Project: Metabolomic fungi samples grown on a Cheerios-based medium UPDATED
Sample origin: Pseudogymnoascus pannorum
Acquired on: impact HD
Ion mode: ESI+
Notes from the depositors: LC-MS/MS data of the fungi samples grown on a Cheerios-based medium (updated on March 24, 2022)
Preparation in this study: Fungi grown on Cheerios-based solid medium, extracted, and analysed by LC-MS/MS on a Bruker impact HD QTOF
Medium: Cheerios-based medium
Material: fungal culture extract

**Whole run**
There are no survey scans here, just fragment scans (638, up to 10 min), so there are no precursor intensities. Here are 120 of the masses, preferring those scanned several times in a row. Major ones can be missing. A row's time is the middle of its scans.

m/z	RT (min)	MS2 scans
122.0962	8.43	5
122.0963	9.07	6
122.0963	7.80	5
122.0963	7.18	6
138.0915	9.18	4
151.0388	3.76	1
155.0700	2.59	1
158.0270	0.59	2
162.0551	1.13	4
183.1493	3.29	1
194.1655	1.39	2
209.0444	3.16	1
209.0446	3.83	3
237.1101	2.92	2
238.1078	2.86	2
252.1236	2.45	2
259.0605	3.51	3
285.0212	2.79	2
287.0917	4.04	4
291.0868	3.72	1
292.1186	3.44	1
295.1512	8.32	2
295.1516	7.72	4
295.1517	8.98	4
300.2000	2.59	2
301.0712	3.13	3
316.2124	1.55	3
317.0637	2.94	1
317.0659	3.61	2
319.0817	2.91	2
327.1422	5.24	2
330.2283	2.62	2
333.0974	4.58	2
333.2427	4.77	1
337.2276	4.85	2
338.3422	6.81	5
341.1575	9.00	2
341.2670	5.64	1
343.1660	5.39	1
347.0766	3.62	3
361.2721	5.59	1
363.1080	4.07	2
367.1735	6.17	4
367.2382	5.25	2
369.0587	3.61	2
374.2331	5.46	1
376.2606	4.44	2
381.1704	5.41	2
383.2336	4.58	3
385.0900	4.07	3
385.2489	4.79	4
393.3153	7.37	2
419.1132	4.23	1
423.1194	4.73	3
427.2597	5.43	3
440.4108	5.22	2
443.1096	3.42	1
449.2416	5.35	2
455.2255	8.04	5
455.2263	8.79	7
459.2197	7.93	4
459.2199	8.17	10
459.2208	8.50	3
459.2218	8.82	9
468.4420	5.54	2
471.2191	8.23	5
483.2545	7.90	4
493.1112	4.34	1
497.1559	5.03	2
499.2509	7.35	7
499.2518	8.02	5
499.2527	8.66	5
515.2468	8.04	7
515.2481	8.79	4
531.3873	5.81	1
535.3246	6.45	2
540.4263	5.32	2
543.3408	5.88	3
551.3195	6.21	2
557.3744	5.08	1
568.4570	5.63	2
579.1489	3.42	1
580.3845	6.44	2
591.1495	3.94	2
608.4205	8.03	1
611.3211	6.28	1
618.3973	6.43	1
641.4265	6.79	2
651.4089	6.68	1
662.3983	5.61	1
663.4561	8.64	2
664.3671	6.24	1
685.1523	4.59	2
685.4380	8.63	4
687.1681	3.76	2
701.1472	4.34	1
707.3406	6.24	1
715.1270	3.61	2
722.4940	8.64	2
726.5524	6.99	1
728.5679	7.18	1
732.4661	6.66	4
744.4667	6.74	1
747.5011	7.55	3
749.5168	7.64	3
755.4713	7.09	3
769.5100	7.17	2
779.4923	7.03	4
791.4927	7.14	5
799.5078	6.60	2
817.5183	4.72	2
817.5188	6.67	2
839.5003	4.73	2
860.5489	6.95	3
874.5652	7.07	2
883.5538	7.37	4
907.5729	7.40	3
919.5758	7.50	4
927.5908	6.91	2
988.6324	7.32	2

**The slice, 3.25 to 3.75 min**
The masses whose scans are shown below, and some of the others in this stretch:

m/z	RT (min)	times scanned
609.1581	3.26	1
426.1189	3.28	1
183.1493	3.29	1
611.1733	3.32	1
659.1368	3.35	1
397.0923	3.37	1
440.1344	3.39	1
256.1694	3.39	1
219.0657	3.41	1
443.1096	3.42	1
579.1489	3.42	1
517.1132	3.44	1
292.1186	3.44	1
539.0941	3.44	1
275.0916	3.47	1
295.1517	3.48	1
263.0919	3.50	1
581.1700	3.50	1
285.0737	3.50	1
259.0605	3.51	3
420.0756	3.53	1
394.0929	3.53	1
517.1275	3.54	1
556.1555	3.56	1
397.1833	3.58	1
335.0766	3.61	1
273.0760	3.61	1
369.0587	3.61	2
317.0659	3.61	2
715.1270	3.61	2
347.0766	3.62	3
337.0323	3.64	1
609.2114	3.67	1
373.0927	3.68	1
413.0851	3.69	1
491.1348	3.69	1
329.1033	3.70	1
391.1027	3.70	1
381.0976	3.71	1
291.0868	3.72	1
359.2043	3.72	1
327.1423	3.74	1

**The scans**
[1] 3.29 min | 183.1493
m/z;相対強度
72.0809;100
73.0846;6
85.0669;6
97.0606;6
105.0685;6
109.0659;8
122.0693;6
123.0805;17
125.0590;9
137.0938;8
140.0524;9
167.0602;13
Composition C10H19N2O+; not identified further. A better scan would help confirm this.
Assigned peaks:
- m/z 72.0809 C4H10N+
- m/z 123.0805 C8H11O+ (C2H8N2 lost)

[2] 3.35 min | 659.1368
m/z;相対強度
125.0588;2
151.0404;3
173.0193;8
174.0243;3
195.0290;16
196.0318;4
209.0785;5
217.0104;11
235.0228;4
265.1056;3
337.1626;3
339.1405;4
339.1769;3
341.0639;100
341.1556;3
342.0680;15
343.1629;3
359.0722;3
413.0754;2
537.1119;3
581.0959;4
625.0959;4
Tentative composition C32H28NaO14+.
Assigned peaks:
- m/z 195.0290 C9H7O5+
- m/z 209.0785 C9H14NaO4+
- m/z 217.0104 C9H6NaO5+
- m/z 341.0639 C16H14NaO7+

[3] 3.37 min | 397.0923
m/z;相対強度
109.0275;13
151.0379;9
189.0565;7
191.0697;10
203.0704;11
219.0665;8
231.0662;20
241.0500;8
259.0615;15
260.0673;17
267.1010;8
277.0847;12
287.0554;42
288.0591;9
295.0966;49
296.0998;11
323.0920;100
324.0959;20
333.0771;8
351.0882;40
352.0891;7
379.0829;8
Likely formula C21H16O8 ([M+H]+, ion C21H17O8+).
Assigned peaks:
- m/z 109.0275 C6H5O2+
- m/z 191.0697 C11H11O3+
- m/z 203.0704 C12H11O3+
- m/z 241.0500 C14H9O4+
- m/z 260.0673 C14H12O5+•
- m/z 267.1010 C17H15O3+
- m/z 277.0847 C18H13O3+
- m/z 287.0554 C15H11O6+
- m/z 295.0966 C18H15O4+
- m/z 323.0920 C19H15O5+ (C2H2O3 lost)
Chance of each structure for C21H16O8 [M+H]+:
- CC1=CC(=O)C2(O)C(=O)C3=C(O)C(=O)C4=C(Oc5cc(C)cc(O)c5O4)C3(C)C12 0.26
- CC1=CC(=O)C2(O)C(=O)C3=C(O)C(=O)C4=C(Oc5c(O)cc(C)cc5O4)C3(C)C12 0.17
- other 0.57

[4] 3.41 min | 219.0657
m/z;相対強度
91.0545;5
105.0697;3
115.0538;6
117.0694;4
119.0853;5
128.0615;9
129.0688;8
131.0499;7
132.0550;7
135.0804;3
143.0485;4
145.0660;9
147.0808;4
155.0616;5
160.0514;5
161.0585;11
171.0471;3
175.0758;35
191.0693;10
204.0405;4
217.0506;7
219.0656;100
Likely formula C12H10O4 ([M+H]+, ion C12H11O4+).
Assigned peaks:
- m/z 91.0545 C7H7+
- m/z 105.0697 C8H9+
- m/z 115.0538 C9H7+
- m/z 117.0694 C9H9+
- m/z 119.0853 C9H11+ (C3O4 lost)
- m/z 128.0615 C10H8+•
- m/z 131.0499 C9H7O+ (C3H4O3 lost)
- m/z 135.0804 C9H11O+ (C3O3 lost)
- m/z 143.0485 C10H7O+ (C2H4O3 lost)
- m/z 147.0808 C10H11O+ (C2O3 lost)
- m/z 160.0514 C10H8O2+•
- m/z 175.0758 C11H11O2+ (CO2 lost)
- m/z 191.0693 C11H11O3+ (CO lost)
- m/z 219.0656 C12H11O4+ (precursor)

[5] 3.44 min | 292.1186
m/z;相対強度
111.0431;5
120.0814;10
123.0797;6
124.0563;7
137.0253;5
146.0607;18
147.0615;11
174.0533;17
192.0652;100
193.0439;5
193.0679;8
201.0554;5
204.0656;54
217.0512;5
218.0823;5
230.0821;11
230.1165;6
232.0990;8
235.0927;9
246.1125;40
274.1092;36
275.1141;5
Likely formula C15H17NO5 ([M+H]+, ion C15H18NO5+).
Assigned peaks:
- m/z 111.0431 C6H7O2+
- m/z 120.0814 C8H10N+
- m/z 123.0797 C8H11O+
- m/z 146.0607 C9H8NO+
- m/z 192.0652 C10H10NO3+
- m/z 201.0554 C12H9O3+ (C3H9NO2 lost)
- m/z 204.0656 C11H10NO3+ (C4H8O2 lost)
- m/z 230.1165 C14H16NO2+ (CH2O3 lost)
- m/z 246.1125 C14H16NO3+ (CH2O2 lost)

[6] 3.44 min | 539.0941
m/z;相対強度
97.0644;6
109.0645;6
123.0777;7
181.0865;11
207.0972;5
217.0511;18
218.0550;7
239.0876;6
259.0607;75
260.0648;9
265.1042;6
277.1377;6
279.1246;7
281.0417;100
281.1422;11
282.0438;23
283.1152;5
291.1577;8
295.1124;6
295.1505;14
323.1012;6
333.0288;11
By mass alone: 109.0645 C7H9O+, 97.0644 C6H9O+. No confident formula. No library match.

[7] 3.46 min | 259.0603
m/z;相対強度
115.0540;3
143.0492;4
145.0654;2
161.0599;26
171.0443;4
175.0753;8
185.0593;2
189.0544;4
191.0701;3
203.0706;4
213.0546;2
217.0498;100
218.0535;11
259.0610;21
Composition C14H11O5+; not identified further.
Assigned peaks:
- m/z 161.0599 C10H9O2+ (C4H2O3 lost)
- m/z 175.0753 C11H11O2+ (C3O3 lost)
- m/z 217.0498 C12H9O4+ (C2H2O lost)
- m/z 259.0610 C14H11O5+ (precursor)

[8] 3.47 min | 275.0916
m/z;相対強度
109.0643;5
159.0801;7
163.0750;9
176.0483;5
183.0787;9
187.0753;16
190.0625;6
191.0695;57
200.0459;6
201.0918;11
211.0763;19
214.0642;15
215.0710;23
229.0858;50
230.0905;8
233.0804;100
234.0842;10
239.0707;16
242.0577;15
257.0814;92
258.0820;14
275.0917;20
Likely formula C15H14O5 ([M+H]+, ion C15H15O5+).
Assigned peaks:
- m/z 109.0643 C7H9O+
- m/z 159.0801 C11H11O+
- m/z 163.0750 C10H11O2+
- m/z 187.0753 C12H11O2+ (C3H4O3 lost)
- m/z 191.0695 C11H11O3+ (C4H4O2 lost)
- m/z 201.0918 C13H13O2+ (C2H2O3 lost)
- m/z 215.0710 C13H11O3+ (C2H4O2 lost)
- m/z 229.0858 C14H13O3+ (CH2O2 lost)
- m/z 233.0804 C13H13O4+ (C2H2O lost)
- m/z 239.0707 C15H11O3+ (2 H2O lost)
- m/z 242.0577 C14H10O4+•
- m/z 257.0814 C15H13O4+ (H2O lost)
- m/z 275.0917 C15H15O5+ (precursor)
Chance of each structure for C15H14O5 [M+H]+:
- atrochrysone, CC1(O)CC(=O)c2c(cc3cc(O)cc(O)c3c2O)C1 0.08
- 3,6,9-trihydroxy-3,7-dimethyl-2H-benzo[f]chromen-1-one, Cc1cc(O)cc2c3c(cc(O)c12)OC(C)(O)CC3=O 0.07
- other 0.85

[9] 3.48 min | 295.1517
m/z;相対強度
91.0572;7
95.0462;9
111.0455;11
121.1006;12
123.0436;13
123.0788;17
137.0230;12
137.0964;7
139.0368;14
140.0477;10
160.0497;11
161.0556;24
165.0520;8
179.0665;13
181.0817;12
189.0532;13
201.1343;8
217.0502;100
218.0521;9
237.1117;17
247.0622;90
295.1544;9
By mass alone: 137.0964 C9H13O+, 121.1006 C9H13+. No confident formula. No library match.

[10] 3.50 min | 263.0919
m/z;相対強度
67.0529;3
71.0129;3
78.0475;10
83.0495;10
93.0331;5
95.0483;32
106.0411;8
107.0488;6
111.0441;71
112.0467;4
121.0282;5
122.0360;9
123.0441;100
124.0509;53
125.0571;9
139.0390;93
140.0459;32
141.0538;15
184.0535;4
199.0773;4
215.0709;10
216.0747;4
Likely formula C14H14O5 ([M+H]+, ion C14H15O5+).
Assigned peaks:
- m/z 83.0495 C5H7O+
- m/z 93.0331 C6H5O+
- m/z 95.0483 C6H7O+
- m/z 107.0488 C7H7O+
- m/z 111.0441 C6H7O2+
- m/z 121.0282 C7H5O2+
- m/z 124.0509 C7H8O2+•
- m/z 139.0390 C7H7O3+
- m/z 140.0459 C7H8O3+•
- m/z 141.0538 C7H9O3+
- m/z 215.0709 C13H11O3+ (CH4O2 lost)

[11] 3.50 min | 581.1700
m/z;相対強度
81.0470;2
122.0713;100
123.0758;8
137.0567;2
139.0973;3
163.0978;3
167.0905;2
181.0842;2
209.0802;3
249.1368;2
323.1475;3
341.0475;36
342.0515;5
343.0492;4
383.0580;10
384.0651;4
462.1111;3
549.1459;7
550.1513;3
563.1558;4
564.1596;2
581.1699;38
By mass alone: 122.0713 C6H8N3+. Candidate ion formulas, none certain: C23H24F3N8O7+ 0.50; C26H23F2N8O6+ 0.50. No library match.

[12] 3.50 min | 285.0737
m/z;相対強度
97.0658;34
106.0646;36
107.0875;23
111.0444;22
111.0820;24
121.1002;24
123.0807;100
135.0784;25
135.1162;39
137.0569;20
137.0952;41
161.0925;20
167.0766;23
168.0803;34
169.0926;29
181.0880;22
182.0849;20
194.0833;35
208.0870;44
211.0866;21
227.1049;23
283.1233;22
Appears at about the same time as scan 10, and the two masses fit one molecule, C14H14O5, as [M+H]+ there and [M+Na]+ here. That would make the ion C14H14NaO5+.

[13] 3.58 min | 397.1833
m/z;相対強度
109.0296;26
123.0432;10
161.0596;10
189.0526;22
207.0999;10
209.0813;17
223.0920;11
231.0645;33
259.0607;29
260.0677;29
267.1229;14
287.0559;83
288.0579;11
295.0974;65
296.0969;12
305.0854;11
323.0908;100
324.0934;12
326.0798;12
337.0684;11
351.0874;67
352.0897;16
Tentative composition C18H30NaO8+. This spectrum alone may not be enough to confirm it. Much of the strong signal is not assigned to this ion.

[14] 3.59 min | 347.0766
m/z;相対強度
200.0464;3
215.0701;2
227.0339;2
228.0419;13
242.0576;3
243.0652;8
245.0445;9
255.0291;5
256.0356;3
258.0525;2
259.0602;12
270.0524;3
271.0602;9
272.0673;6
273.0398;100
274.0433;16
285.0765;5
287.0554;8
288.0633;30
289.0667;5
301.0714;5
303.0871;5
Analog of Trypacidin (COC(=O)C1=CC(=O)C=C(OC)C12Oc1cc(C)cc(OC)c1C2=O); mass difference +1.9793, +O -CH2. 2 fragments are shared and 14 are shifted. That gives C17H14O8 ([M+H]+). The scaffold is a hypothesis.
Assigned peaks:
- m/z 228.0419 C13H8O4+•
- m/z 243.0652 C14H11O4+
- m/z 245.0445 C13H9O5+
- m/z 259.0602 C14H11O5+ (C3H4O3 lost)
- m/z 271.0602 C15H11O5+ (C2H4O3 lost)
- m/z 273.0398 C14H9O6+ (C3H6O2 lost)
- m/z 285.0765 C16H13O5+ (CH2O3 lost)
- m/z 287.0554 C15H11O6+ (C2H4O2 lost)
- m/z 288.0633 C15H12O6+•
- m/z 303.0871 C16H15O6+ (CO2 lost)

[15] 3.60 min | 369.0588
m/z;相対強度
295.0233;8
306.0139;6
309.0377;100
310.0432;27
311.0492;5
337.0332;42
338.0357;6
Comes out with scan 14, and the two masses fit one molecule, C17H14O8, as [M+H]+ there and [M+Na]+ here. So this ion is probably C17H14NaO8+.
Assigned peaks:
- m/z 309.0377 C15H10NaO6+ (C2H4O2 lost)
Chance of each structure for C17H14O8 [M+Na]+:
- COC(=O)c1cc(O)c2c(c1OC(C)=O)C(=O)C1=C(CC(C)O1)C2=O 0.09
- COC(=O)C1(c2c(OC)oc3cccc(O)c3c2=O)OC=C(C)C1=O 0.07
- Brocaenol B, COC(=O)C12Oc3cccc(O)c3C(=O)C1=C(OC)OC=C(C)C2=O 0.05
- other 0.79

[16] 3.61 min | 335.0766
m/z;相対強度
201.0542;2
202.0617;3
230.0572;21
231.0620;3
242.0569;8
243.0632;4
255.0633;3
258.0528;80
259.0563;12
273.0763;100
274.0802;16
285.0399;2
Tentatively COc1cc(O)cc(C(=O)O)c1Oc1cc(C)cc(O)c1C(=O)O or a related isomer (C16H14O8, [M+H]+). Likely class: Benzene and substituted derivatives.
Assigned peaks:
- m/z 230.0572 C13H10O4+•
- m/z 258.0528 C14H10O5+•
- m/z 273.0763 C15H13O5+ (CH2O3 lost)
Chance of each structure for C16H14O8 [M+H]+:
- COc1cc(O)cc(C(=O)O)c1Oc1cc(C)cc(O)c1C(=O)O 0.24
- Barceloneic acid B, COc1cc(O)c(Oc2cc(C)cc(O)c2C(=O)O)c(C(=O)O)c1 0.10
- other 0.66

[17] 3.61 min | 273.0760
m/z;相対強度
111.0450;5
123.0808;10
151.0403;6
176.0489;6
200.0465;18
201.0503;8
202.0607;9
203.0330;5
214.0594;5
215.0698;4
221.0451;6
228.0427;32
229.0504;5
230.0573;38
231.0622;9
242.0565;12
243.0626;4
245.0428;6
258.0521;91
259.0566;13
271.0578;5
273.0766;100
Composition C15H13O5+; not identified further. Likely class: Benzopyrans. May be an in-source fragment.
Assigned peaks:
- m/z 111.0450 C6H7O2+
- m/z 200.0465 C12H8O3+•
- m/z 203.0330 C11H7O4+ (C4H6O lost)
- m/z 215.0698 C13H11O3+ (C2H2O2 lost)
- m/z 221.0451 C11H9O5+ (C4H4 lost)
- m/z 229.0504 C13H9O4+ (C2H4O lost)
- m/z 230.0573 C13H10O4+•
- m/z 242.0565 C14H10O4+•
- m/z 258.0521 C14H10O5+•
- m/z 273.0766 C15H13O5+ (precursor)

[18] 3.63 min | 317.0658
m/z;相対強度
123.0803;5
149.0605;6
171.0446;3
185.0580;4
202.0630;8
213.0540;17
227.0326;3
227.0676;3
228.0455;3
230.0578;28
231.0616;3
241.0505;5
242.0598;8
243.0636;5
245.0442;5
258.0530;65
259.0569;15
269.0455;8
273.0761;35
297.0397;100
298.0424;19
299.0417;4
Elutes with scan 16, and the two masses fit one molecule, C16H14O8, as [M+H]+ there and [M+H-H2O]+ here. The ion is then C16H13O7+.
Assigned peaks:
- m/z 149.0605 C9H9O2+
- m/z 213.0540 C13H9O3+
- m/z 230.0578 C13H10O4+•
- m/z 245.0442 C13H9O5+ (C3H4O2 lost)
- m/z 258.0530 C14H10O5+•
- m/z 273.0761 C15H13O5+ (CO2 lost)

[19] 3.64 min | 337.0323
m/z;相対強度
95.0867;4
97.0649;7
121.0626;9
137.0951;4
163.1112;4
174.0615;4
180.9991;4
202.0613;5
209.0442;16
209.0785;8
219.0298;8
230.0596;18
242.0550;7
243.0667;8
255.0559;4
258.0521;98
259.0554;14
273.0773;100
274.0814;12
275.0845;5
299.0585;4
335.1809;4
Composition C16H10NaO7+; not identified further. Another ion of the same compound would help confirm this.

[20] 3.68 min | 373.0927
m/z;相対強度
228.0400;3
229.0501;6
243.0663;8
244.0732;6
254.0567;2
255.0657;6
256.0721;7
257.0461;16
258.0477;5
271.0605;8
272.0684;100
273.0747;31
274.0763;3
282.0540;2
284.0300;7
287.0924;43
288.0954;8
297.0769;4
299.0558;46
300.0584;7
Likely formula C19H16O8 ([M+H]+, ion C19H17O8+).
Assigned peaks:
- m/z 229.0501 C13H9O4+
- m/z 255.0657 C15H11O4+
- m/z 271.0605 C15H11O5+
- m/z 272.0684 C15H12O5+•
- m/z 299.0558 C16H11O6+ (C3H6O2 lost)
Chance of each structure for C19H18O9 [M+H-H2O]+:
- COC(=O)c1cc(O)cc(OC)c1Oc1cc(C)cc(OC(C)=O)c1C(=O)O 0.18
- other 0.82

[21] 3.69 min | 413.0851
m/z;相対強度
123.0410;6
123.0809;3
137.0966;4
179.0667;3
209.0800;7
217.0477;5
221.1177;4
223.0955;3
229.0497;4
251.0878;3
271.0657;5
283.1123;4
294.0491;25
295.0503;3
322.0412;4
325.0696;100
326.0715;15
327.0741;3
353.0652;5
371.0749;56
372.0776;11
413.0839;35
Likely formula C19H18O9 ([M+Na]+, ion C19H18NaO9+).
Assigned peaks:
- m/z 209.0800 C11H13O4+
- m/z 217.0477 C10H10NaO4+
- m/z 229.0497 C13H9O4+
- m/z 294.0491 C15H11NaO5+•
- m/z 325.0696 C18H13O6+
- m/z 353.0652 C19H13O7+
- m/z 413.0839 C19H18NaO9+ (precursor)
Chance of each structure for C19H18O9 [M+Na]+:
- COC(=O)c1cc(O)cc(OC)c1Oc1cc(C)cc(OC(C)=O)c1C(=O)O 0.11
- COC(=O)c1cc(OC)cc(O)c1Oc1cc(C)cc(OC(C)=O)c1C(=O)O (in silico) 0.04
- other 0.85

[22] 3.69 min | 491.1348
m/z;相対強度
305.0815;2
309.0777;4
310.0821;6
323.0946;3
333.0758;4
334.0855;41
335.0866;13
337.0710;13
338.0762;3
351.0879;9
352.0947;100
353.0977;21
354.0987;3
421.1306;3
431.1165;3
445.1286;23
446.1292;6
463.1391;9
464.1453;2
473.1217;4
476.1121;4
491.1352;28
Mass differences fit CH2O2 to 445.1286. No confident formula. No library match.

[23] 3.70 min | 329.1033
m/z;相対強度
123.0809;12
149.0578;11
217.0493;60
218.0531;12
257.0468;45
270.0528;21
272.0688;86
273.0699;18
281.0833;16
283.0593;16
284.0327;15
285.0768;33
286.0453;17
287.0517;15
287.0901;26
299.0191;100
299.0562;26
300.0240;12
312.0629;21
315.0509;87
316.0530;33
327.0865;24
Tentative composition C18H17O6+. A better scan would help confirm this.

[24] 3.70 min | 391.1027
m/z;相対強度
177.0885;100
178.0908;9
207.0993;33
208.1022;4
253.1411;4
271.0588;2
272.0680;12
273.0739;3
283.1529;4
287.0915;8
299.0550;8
Comes out with scan 21, and the two masses fit one molecule, C19H18O9, as [M+Na]+ there and [M+H]+ here. That would make the ion C19H19O9+.

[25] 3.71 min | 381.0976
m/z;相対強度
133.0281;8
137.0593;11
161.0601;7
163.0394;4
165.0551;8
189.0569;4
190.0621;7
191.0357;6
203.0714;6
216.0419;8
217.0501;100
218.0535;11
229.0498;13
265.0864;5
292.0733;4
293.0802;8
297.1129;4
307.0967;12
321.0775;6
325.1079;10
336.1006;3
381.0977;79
Likely formula C21H16O7 ([M+H]+, ion C21H17O7+).
Assigned peaks:
- m/z 133.0281 C8H5O2+
- m/z 137.0593 C8H9O2+
- m/z 161.0601 C10H9O2+
- m/z 165.0551 C9H9O3+
- m/z 217.0501 C12H9O4+
- m/z 229.0498 C13H9O4+
- m/z 265.0864 C17H13O3+
- m/z 293.0802 C18H13O4+ (C3H4O3 lost)
- m/z 307.0967 C19H15O4+ (C2H2O3 lost)
- m/z 325.1079 C19H17O5+ (C2O2 lost)
- m/z 381.0977 C21H17O7+ (precursor)

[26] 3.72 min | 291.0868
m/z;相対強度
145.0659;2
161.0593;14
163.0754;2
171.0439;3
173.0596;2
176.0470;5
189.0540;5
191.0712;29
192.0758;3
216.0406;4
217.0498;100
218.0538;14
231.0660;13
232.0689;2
Likely formula C15H14O6 ([M+H]+, ion C15H15O6+).
Assigned peaks:
- m/z 161.0593 C10H9O2+
- m/z 189.0540 C11H9O3+
- m/z 217.0498 C12H9O4+ (C3H6O2 lost)
- m/z 231.0660 C13H11O4+ (C2H4O2 lost)
Chance of each structure for C15H14O6 [M+H]+:
- COC(=O)CC(=O)c1c(C)cc2cc(O)cc(O)c2c1O 0.12
- other 0.88

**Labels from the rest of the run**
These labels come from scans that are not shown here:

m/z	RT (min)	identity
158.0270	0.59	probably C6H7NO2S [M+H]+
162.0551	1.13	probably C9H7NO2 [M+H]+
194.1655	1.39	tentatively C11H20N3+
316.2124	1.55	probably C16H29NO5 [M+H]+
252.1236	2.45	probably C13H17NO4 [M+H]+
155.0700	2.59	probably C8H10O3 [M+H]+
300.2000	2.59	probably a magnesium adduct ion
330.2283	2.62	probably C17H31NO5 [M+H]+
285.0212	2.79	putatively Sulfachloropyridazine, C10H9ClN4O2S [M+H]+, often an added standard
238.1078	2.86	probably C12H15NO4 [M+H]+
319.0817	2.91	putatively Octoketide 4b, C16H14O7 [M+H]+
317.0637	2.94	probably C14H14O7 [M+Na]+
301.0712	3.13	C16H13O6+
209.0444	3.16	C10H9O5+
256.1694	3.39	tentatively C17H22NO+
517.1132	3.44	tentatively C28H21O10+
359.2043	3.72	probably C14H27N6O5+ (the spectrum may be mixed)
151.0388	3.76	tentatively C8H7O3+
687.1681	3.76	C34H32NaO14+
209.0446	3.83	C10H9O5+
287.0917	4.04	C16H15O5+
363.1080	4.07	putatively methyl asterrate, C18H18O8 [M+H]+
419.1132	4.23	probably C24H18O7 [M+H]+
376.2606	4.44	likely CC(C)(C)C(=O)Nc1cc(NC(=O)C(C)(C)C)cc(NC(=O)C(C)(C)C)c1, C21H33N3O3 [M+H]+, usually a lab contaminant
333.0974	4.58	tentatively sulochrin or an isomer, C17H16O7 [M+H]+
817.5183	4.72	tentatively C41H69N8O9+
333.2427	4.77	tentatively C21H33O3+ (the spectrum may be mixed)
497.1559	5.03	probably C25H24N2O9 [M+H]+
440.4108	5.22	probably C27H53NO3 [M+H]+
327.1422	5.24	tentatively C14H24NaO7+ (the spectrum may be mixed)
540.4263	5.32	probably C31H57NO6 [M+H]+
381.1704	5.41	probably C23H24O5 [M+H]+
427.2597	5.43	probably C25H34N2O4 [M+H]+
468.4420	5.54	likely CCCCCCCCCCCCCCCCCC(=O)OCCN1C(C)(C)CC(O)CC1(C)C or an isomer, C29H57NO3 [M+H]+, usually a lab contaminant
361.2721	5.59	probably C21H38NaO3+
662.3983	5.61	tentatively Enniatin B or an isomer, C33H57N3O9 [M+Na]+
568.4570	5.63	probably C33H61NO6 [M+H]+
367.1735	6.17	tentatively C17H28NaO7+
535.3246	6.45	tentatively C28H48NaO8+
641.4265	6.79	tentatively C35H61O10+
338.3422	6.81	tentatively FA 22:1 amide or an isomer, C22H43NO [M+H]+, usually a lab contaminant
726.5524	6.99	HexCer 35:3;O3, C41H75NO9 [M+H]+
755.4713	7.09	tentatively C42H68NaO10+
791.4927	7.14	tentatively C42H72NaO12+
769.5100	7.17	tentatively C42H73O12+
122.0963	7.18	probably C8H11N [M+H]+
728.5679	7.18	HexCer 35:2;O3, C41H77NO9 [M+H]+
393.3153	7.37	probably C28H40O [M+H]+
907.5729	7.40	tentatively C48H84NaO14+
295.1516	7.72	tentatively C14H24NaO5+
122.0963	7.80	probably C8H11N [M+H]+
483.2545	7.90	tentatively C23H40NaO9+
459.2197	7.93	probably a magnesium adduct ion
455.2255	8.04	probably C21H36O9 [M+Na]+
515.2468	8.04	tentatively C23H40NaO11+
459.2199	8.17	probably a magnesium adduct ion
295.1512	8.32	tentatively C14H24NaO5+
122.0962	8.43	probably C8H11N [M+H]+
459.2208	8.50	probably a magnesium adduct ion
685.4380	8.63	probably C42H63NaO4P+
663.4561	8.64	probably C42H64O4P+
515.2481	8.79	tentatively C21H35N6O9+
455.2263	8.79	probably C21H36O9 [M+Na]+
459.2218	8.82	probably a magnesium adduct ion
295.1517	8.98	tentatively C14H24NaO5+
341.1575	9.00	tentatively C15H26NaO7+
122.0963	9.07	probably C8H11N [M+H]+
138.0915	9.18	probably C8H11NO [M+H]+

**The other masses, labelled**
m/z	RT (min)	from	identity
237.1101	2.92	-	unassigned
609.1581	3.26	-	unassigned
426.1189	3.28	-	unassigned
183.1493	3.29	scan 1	probably C10H19N2O+
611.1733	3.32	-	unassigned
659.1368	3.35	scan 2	tentatively C32H28NaO14+
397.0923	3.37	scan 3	probably C21H16O8 [M+H]+
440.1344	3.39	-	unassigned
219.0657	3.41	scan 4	probably C12H10O4 [M+H]+
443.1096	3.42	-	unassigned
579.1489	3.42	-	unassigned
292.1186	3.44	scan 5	probably C15H17NO5 [M+H]+
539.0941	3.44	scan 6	unassigned
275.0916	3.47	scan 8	probably C15H14O5 [M+H]+
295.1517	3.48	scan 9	unassigned
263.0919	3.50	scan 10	probably C14H14O5 [M+H]+
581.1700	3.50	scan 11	unassigned
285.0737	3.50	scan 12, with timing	probably [M+Na]+ of the molecule that gives 263.0919 (C14H14O5)
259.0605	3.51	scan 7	C14H11O5+
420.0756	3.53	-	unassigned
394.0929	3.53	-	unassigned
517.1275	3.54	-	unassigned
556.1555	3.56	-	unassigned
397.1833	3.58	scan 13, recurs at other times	tentatively C18H30NaO8+ (the spectrum may be mixed) (perhaps background, or a peak's tail)
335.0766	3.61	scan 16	tentatively COc1cc(O)cc(C(=O)O)c1Oc1cc(C)cc(O)c1C(=O)O or an isomer, C16H14O8 [M+H]+
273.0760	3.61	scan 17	C15H13O5+
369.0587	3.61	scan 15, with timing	probably [M+Na]+ of the molecule that gives 347.0766 (C17H14O8)
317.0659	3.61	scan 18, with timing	probably [M+H-H2O]+ of the molecule that gives 335.0766 (tentatively COc1cc(O)cc(C(=O)O)c1Oc1cc(C)cc(O)c1C(=O)O or an isomer)
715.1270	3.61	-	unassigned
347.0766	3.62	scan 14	probably C17H14O8 [M+H]+
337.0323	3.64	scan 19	probably C16H10NaO7+
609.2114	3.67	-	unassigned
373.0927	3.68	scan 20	probably C19H16O8 [M+H]+
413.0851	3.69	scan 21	probably C19H18O9 [M+Na]+
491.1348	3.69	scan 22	unassigned
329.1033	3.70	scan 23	tentatively C18H17O6+
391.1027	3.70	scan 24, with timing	probably [M+H]+ of the molecule that gives 413.0851 (C19H18O9)
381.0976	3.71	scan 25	probably C21H16O7 [M+H]+
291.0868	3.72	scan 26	probably C15H14O6 [M+H]+
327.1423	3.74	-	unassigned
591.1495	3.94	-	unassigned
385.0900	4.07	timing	probably [M+Na]+ of the molecule that gives 363.1080 (putatively methyl asterrate)
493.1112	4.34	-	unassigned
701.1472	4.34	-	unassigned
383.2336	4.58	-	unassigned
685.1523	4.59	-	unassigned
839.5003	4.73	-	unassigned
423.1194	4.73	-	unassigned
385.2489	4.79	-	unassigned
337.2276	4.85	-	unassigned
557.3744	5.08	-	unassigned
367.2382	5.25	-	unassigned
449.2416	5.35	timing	probably [M+Na]+ of the molecule that gives 427.2597 (C25H34N2O4)
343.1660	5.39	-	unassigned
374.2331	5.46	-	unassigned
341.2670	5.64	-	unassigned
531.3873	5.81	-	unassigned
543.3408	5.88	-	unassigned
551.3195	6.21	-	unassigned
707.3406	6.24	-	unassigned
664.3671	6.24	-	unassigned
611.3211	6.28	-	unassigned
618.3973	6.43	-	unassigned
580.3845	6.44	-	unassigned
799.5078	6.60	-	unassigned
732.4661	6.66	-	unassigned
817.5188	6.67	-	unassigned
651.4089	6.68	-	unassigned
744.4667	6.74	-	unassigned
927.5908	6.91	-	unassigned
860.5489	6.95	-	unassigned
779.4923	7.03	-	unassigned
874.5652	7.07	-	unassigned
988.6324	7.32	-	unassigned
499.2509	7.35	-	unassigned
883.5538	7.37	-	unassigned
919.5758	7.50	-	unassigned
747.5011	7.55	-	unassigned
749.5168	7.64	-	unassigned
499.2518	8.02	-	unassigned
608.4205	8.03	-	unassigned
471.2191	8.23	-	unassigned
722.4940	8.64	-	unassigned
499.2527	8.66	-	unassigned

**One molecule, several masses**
- At 3.50 min, 2 masses probably come from one molecule, C14H14O5: 263.0919 [M+H]+ and 285.0737 [M+Na]+.
- At 3.61 min, 2 masses probably come from one molecule, tentatively COc1cc(O)cc(C(=O)O)c1Oc1cc(C)cc(O)c1C(=O)O or an isomer (C16H14O8): 335.0766 [M+H]+ and 317.0659 [M+H-H2O]+.
- At 3.62 min, 2 masses probably come from one molecule, C17H14O8: 347.0766 [M+H]+ and 369.0587 [M+Na]+.
- At 3.69 min, 2 masses probably come from one molecule, C19H18O9: 413.0851 [M+Na]+ and 391.1027 [M+H]+.
- At 4.07 min, 2 masses probably come from one molecule, putatively methyl asterrate (C18H18O8): 363.1080 [M+H]+ and 385.0900 [M+Na]+.
- At 5.43 min, 2 masses probably come from one molecule, C25H34N2O4: 427.2597 [M+H]+ and 449.2416 [M+Na]+.